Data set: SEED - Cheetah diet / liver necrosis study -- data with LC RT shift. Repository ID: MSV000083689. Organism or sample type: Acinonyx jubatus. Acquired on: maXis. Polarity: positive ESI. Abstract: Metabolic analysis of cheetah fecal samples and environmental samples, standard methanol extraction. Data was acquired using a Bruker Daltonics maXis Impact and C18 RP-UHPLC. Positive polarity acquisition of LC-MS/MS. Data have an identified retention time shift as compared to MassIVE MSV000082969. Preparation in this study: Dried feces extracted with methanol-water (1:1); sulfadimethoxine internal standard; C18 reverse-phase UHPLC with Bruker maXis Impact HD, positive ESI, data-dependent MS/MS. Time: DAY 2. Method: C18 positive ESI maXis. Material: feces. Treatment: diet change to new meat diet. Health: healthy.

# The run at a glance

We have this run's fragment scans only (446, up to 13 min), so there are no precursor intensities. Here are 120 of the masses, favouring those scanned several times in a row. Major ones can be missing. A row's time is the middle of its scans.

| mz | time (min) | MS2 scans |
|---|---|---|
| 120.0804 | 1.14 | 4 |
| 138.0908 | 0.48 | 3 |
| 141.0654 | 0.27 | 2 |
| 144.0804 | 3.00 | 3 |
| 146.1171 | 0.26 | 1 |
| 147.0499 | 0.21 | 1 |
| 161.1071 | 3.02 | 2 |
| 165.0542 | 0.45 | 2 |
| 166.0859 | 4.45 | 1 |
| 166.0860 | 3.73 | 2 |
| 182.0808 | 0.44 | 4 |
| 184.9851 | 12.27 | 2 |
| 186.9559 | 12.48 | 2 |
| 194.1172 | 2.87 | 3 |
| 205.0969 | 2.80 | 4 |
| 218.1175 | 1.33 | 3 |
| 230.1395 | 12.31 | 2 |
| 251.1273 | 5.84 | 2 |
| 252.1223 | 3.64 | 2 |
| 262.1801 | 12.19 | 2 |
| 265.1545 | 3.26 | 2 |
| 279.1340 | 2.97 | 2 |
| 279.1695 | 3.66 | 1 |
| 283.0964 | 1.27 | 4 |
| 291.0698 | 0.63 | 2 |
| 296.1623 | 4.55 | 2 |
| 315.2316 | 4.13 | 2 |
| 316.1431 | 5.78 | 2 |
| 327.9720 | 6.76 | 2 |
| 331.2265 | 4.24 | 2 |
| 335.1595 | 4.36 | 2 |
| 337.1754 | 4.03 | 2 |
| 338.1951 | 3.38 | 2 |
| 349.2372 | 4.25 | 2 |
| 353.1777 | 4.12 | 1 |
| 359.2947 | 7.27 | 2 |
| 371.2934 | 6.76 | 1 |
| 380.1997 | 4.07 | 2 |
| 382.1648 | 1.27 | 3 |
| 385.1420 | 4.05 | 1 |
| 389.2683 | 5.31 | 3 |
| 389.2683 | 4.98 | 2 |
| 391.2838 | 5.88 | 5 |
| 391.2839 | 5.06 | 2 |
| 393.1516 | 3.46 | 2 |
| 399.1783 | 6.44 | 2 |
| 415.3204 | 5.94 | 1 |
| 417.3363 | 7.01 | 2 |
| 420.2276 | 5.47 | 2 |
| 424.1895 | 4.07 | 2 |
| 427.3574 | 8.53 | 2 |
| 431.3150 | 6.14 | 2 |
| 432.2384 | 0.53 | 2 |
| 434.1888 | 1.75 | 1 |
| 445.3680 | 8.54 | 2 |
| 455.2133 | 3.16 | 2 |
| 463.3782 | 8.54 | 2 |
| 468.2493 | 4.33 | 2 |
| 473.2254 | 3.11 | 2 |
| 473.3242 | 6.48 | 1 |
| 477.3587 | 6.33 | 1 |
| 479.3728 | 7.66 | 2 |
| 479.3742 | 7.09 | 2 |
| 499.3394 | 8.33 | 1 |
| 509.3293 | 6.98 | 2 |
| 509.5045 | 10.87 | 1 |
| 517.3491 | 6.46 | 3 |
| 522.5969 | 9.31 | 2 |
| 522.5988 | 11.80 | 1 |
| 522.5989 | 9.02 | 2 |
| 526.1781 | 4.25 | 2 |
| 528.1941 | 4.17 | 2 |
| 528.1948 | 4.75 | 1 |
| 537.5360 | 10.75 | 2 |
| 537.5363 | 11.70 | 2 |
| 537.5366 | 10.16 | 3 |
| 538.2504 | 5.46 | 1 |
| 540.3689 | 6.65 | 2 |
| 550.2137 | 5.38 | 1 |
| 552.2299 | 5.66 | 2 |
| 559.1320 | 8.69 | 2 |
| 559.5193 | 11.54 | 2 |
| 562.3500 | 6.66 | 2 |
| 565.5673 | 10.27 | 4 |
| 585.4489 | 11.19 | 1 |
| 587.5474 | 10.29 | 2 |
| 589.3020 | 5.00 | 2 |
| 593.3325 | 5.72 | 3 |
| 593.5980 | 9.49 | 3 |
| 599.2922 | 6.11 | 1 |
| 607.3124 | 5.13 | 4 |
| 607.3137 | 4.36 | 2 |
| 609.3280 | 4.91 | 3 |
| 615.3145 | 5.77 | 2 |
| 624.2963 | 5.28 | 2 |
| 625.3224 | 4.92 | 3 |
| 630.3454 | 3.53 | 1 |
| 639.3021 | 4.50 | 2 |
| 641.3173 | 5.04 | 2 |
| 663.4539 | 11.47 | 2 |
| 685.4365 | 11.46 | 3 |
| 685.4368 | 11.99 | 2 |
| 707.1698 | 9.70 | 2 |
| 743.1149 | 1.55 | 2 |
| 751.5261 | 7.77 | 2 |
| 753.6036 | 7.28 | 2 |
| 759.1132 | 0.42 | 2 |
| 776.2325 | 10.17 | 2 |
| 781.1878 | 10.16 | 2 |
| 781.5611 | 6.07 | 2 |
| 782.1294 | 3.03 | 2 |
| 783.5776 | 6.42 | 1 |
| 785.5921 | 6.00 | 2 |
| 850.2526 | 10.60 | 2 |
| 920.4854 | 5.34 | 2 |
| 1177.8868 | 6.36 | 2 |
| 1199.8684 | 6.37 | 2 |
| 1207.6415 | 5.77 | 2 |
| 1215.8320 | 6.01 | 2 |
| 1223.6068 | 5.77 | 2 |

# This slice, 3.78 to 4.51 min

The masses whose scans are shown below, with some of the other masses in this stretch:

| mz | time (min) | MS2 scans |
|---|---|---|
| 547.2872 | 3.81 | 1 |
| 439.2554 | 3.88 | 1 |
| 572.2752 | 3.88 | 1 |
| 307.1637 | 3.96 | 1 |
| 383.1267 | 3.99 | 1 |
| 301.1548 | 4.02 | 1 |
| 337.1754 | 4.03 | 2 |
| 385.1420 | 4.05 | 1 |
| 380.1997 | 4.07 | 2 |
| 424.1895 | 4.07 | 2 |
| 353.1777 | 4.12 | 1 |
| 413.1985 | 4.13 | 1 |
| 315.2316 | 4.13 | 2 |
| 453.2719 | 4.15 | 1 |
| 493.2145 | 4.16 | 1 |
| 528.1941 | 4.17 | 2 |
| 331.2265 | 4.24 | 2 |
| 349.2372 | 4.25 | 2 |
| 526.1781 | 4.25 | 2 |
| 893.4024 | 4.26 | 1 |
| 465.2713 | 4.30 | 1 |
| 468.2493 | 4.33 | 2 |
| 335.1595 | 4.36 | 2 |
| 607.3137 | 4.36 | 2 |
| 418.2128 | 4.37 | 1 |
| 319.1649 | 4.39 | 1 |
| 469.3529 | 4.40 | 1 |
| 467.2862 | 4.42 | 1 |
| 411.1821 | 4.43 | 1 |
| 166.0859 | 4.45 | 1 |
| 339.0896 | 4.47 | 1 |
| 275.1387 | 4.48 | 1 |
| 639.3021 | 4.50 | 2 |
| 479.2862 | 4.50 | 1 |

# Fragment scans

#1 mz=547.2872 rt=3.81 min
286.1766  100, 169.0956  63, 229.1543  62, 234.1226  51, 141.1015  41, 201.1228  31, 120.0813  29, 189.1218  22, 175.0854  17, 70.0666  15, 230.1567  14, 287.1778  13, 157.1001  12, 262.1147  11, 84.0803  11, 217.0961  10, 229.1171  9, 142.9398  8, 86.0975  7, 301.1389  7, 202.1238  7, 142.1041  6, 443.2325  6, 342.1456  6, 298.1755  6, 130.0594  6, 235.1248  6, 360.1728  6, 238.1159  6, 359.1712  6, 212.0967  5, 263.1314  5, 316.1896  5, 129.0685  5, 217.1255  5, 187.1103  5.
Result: Peaks explained: 234.1226 C12H16N3O2+, 229.1543 C11H21N2O3+, 201.1228 C9H17N2O3+, 175.0854 C10H11N2O+, 141.1015 C7H13N2O+, 120.0813 C8H10N+. Ion C26H39N6O7+, likely [M+H]+ of C26H38N6O7; structure open.
Ranked candidates for C26H38N6O7 [M+H]+: CC(NC(=O)C1CCCN1C(=O)C(Cc1ccccc1)NC(=O)C(N)CC(N)=O)C(=O)NC(C(=O)O)C(C)C (in silico) 0.19; something else 0.81

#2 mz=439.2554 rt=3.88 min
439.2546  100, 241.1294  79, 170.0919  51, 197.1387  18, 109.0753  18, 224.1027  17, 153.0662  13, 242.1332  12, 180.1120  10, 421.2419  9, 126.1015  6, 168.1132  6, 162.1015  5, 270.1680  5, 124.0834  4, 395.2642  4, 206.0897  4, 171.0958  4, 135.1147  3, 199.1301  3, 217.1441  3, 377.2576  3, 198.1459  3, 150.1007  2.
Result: Assigned ions: 241.1294 C10H17N4O3+, 197.1387 C9H17N4O+, 170.0919 C7H12N3O2+, 109.0753 C6H9N2+. Ion C21H35N4O6+, likely [M+H]+ of C21H34N4O6; structure open.

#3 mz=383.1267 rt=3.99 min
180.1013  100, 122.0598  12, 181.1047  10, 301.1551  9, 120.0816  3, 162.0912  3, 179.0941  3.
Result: Formula candidates: C17H23N2O6S+, score 0.53. If right, neutral C17H22N2O6S, [M+H]+. Under C17H23N2O6S+: fragments: 301.1551 C17H21N2O3+, 180.1013 C10H14NO2+, 122.0598 C7H8NO+.

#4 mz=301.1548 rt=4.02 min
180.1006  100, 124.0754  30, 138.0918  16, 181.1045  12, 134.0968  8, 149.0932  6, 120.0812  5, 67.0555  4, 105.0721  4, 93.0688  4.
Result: Fragments: 180.1006 C10H14NO2+, 124.0754 C7H10NO+. Ion formula C17H21N2O3+; adduct and structure open.
Ranked candidates for C17H20N2O3 [M+H]+: C=CC1=C(C)C(=O)NC1=Cc1[nH]c(C)c(CCC(=O)O)c1C 0.06; CCc1c(C2COCc3c2[nH]c(C=O)c3C)[nH]c(C=O)c1C 0.04; C=CC1=C(C)C(=Cc2[nH]c(C)c(CCC(=O)O)c2C)NC1=O 0.03; something else 0.87

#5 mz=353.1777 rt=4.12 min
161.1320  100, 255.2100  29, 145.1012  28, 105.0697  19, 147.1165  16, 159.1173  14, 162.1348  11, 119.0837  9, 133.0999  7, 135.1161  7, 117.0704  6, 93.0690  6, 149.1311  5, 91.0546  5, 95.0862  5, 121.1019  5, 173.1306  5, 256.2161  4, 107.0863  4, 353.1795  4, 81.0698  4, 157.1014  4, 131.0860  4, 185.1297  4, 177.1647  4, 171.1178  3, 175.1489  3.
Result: Peaks explained: 255.2100 C19H27+, 161.1320 C12H17+, 145.1012 C11H13+. Ion formula C19H29O4S+; adduct and structure open.

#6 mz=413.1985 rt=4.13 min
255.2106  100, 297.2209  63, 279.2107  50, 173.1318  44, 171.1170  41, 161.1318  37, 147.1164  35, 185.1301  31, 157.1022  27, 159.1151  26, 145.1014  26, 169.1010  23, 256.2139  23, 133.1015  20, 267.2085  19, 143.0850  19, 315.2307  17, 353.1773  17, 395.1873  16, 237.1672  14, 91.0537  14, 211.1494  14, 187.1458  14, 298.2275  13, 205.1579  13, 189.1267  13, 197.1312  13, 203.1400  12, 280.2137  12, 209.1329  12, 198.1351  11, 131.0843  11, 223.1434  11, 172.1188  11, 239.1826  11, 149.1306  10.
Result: Assigned product ions: 255.2106 C19H27+, 173.1318 C13H17+. The ion is best explained as C21H33O6S+.

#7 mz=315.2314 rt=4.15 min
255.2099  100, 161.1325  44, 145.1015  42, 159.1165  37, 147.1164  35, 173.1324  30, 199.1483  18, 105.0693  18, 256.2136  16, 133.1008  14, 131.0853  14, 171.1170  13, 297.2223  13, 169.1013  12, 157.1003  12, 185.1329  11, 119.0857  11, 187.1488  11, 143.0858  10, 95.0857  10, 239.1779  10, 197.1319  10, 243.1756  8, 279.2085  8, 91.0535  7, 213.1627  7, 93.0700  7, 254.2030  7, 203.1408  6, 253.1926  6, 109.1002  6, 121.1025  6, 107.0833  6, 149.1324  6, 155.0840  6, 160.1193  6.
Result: Fragment formulas: 255.2099 C19H27+, 173.1324 C13H17+, 161.1325 C12H17+, 159.1165 C12H15+, 147.1164 C11H15+, 145.1015 C11H13+. Ion formula C21H31O2+; adduct and structure open. Likely class: Steroids and steroid derivatives.

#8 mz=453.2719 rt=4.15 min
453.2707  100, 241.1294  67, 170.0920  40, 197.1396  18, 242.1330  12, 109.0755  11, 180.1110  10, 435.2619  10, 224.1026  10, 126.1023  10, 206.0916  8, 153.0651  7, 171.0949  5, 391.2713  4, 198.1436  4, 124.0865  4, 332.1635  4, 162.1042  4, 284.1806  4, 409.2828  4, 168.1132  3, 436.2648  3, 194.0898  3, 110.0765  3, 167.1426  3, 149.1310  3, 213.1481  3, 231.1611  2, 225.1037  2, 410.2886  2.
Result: Assigned product ions: 241.1294 C10H17N4O3+, 224.1026 C10H14N3O3+, 197.1396 C9H17N4O+, 170.0920 C7H12N3O2+, 126.1023 C6H12N3+, 109.0755 C6H9N2+. Ion C22H37N4O6+, likely [M+H]+ of C22H36N4O6; structure open.
Ranked candidates for C22H36N4O6 [M+H]+: Cn1cncc1CC(NC(=O)CCNC(=O)CCCCCCCCCCC(=O)O)C(=O)O (in silico) 0.22; something else 0.78

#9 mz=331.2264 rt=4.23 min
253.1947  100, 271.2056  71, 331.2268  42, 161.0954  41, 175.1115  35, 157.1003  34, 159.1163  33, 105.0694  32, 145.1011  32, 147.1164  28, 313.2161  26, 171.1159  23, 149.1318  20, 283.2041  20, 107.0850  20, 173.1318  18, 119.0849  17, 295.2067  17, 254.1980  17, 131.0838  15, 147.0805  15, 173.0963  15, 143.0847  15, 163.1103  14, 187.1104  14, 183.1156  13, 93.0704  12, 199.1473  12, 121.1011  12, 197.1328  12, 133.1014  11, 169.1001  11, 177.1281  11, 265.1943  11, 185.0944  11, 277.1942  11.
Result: Fragments: 271.2056 C19H27O+, 253.1947 C19H25+. Ion formula C21H31O3+; adduct and structure open.

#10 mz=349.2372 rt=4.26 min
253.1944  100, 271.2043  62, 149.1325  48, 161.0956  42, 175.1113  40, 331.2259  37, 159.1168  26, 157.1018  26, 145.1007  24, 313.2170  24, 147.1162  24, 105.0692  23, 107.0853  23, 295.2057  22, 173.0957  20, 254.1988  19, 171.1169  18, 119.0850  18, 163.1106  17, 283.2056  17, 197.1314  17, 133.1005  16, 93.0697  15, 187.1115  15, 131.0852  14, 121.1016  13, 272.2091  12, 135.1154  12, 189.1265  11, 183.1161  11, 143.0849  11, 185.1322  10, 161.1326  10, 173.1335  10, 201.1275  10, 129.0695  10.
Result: Assigned ions: 271.2043 C19H27O+, 253.1944 C19H25+, 149.1325 C11H17+. Ion formula C21H33O4+; adduct and structure open.

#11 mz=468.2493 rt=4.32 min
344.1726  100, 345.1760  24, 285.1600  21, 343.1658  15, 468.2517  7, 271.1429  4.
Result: Ion formula C26H34N3O5+; adduct and structure open. Possibly formed in the source.

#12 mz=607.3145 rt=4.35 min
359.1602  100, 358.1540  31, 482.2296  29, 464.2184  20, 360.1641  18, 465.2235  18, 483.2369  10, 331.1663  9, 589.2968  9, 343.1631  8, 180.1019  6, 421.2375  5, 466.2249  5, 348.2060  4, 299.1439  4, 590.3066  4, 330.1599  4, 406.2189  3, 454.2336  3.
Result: Fragments: 483.2369 C28H35O7+, 421.2375 C27H33O4+, 359.1602 C19H23N2O5+, 358.1540 C22H20N3O2+, 343.1631 C19H23N2O4+, 180.1019 C10H14NO2+. Ion C33H43N4O7+, likely [M+H]+ of C33H42N4O7; structure open.

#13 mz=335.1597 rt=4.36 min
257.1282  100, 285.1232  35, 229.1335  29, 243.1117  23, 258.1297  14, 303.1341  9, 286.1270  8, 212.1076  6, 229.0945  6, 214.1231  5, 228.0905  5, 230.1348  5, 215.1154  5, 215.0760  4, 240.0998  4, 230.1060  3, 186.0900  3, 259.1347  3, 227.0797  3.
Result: Assigned product ions: 285.1232 C16H17N2O3+, 257.1282 C15H17N2O2+. Ion C17H23N2O5+, likely [M+H]+ of C17H22N2O5; structure open.

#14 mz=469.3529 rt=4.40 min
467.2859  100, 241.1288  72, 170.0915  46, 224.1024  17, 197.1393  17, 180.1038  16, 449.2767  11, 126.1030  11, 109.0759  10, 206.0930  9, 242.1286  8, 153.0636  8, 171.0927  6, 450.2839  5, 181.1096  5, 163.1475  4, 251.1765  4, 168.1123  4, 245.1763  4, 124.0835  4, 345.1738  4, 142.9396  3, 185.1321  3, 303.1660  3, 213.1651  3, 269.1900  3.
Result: Fragments with one fitting formula: 170.0915 C7H12N3O2+, 109.0759 C6H9N2+.

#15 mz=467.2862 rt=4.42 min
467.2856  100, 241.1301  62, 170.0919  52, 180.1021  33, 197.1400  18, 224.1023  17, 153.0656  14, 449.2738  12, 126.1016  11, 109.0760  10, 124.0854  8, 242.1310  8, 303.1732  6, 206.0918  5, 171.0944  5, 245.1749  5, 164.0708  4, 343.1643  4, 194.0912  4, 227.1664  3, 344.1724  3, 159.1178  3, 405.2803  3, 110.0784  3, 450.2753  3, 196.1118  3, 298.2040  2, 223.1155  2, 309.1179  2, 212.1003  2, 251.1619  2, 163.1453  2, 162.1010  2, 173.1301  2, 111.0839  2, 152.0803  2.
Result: Ion C23H39N4O6+, likely [M+H]+ of C23H38N4O6; structure open.
Ranked candidates for C23H38N4O6 [M+H]+: Cn1cncc1CC(NC(=O)CCNC(=O)CCCCCCCCCCCC(=O)O)C(=O)O (in silico) 0.22; something else 0.78

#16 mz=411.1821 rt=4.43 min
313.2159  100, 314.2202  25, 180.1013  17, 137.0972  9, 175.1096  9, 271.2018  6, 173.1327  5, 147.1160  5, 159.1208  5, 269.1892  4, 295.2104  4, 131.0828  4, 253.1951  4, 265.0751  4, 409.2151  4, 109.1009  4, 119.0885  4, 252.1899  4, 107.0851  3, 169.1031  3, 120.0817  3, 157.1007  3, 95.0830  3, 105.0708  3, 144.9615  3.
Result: Fragment formulas: 313.2159 C21H29O2+, 173.1327 C13H17+. Best ion formula, uncertain: C21H31O6S+.

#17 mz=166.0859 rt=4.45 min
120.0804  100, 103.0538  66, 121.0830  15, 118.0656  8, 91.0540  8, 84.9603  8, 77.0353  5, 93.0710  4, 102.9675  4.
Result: Losses from the precursor: CH2O2 to 120.0804. Fragments: 120.0804 C8H10N+, 103.0538 C8H7+. Likely Phenylalanine, NC(Cc1ccccc1)C(=O)O or a close isomer (C9H11NO2, [M+H]+).
Ranked candidates for C9H11NO2 [M+H]+: Phenylalanine, NC(Cc1ccccc1)C(=O)O 0.46; something else 0.54

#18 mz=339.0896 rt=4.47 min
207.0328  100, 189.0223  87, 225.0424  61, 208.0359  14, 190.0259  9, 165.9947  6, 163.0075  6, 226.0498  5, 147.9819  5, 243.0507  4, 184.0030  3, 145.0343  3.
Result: Reads as siloxane background ion.

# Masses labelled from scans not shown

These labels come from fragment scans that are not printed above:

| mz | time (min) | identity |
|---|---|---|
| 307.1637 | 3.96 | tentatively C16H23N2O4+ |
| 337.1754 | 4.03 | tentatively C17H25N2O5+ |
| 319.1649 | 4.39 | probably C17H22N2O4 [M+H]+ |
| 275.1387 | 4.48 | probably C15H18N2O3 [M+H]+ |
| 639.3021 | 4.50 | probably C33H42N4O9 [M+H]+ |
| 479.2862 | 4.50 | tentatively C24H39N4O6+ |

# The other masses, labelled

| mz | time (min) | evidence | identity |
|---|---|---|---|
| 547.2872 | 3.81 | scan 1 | probably C26H38N6O7 [M+H]+ |
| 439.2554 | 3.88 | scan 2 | probably C21H34N4O6 [M+H]+ |
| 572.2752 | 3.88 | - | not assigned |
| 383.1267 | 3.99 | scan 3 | not assigned |
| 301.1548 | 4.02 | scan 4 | C17H21N2O3+ |
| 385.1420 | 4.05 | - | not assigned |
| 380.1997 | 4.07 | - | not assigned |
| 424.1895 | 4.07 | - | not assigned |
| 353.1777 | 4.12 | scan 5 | C19H29O4S+ |
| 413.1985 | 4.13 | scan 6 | C21H33O6S+ |
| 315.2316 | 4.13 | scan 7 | C21H31O2+ |
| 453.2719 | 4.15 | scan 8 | probably C22H36N4O6 [M+H]+ |
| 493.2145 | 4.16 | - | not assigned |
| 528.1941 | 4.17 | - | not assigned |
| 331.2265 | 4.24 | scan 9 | C21H31O3+ |
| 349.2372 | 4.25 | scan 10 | C21H33O4+ |
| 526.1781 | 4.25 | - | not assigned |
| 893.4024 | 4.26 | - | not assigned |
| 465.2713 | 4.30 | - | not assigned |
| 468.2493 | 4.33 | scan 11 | probably C26H34N3O5+ |
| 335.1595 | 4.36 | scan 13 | probably C17H22N2O5 [M+H]+ |
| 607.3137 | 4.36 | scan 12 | probably C33H42N4O7 [M+H]+ |
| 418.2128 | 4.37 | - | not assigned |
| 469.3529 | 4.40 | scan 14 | not assigned |
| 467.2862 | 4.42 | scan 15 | probably C23H38N4O6 [M+H]+ |
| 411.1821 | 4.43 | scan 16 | tentatively C21H31O6S+ |
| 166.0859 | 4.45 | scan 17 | likely Phenylalanine or an isomer, C9H11NO2 [M+H]+ |
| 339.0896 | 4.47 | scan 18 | probably a siloxane background ion |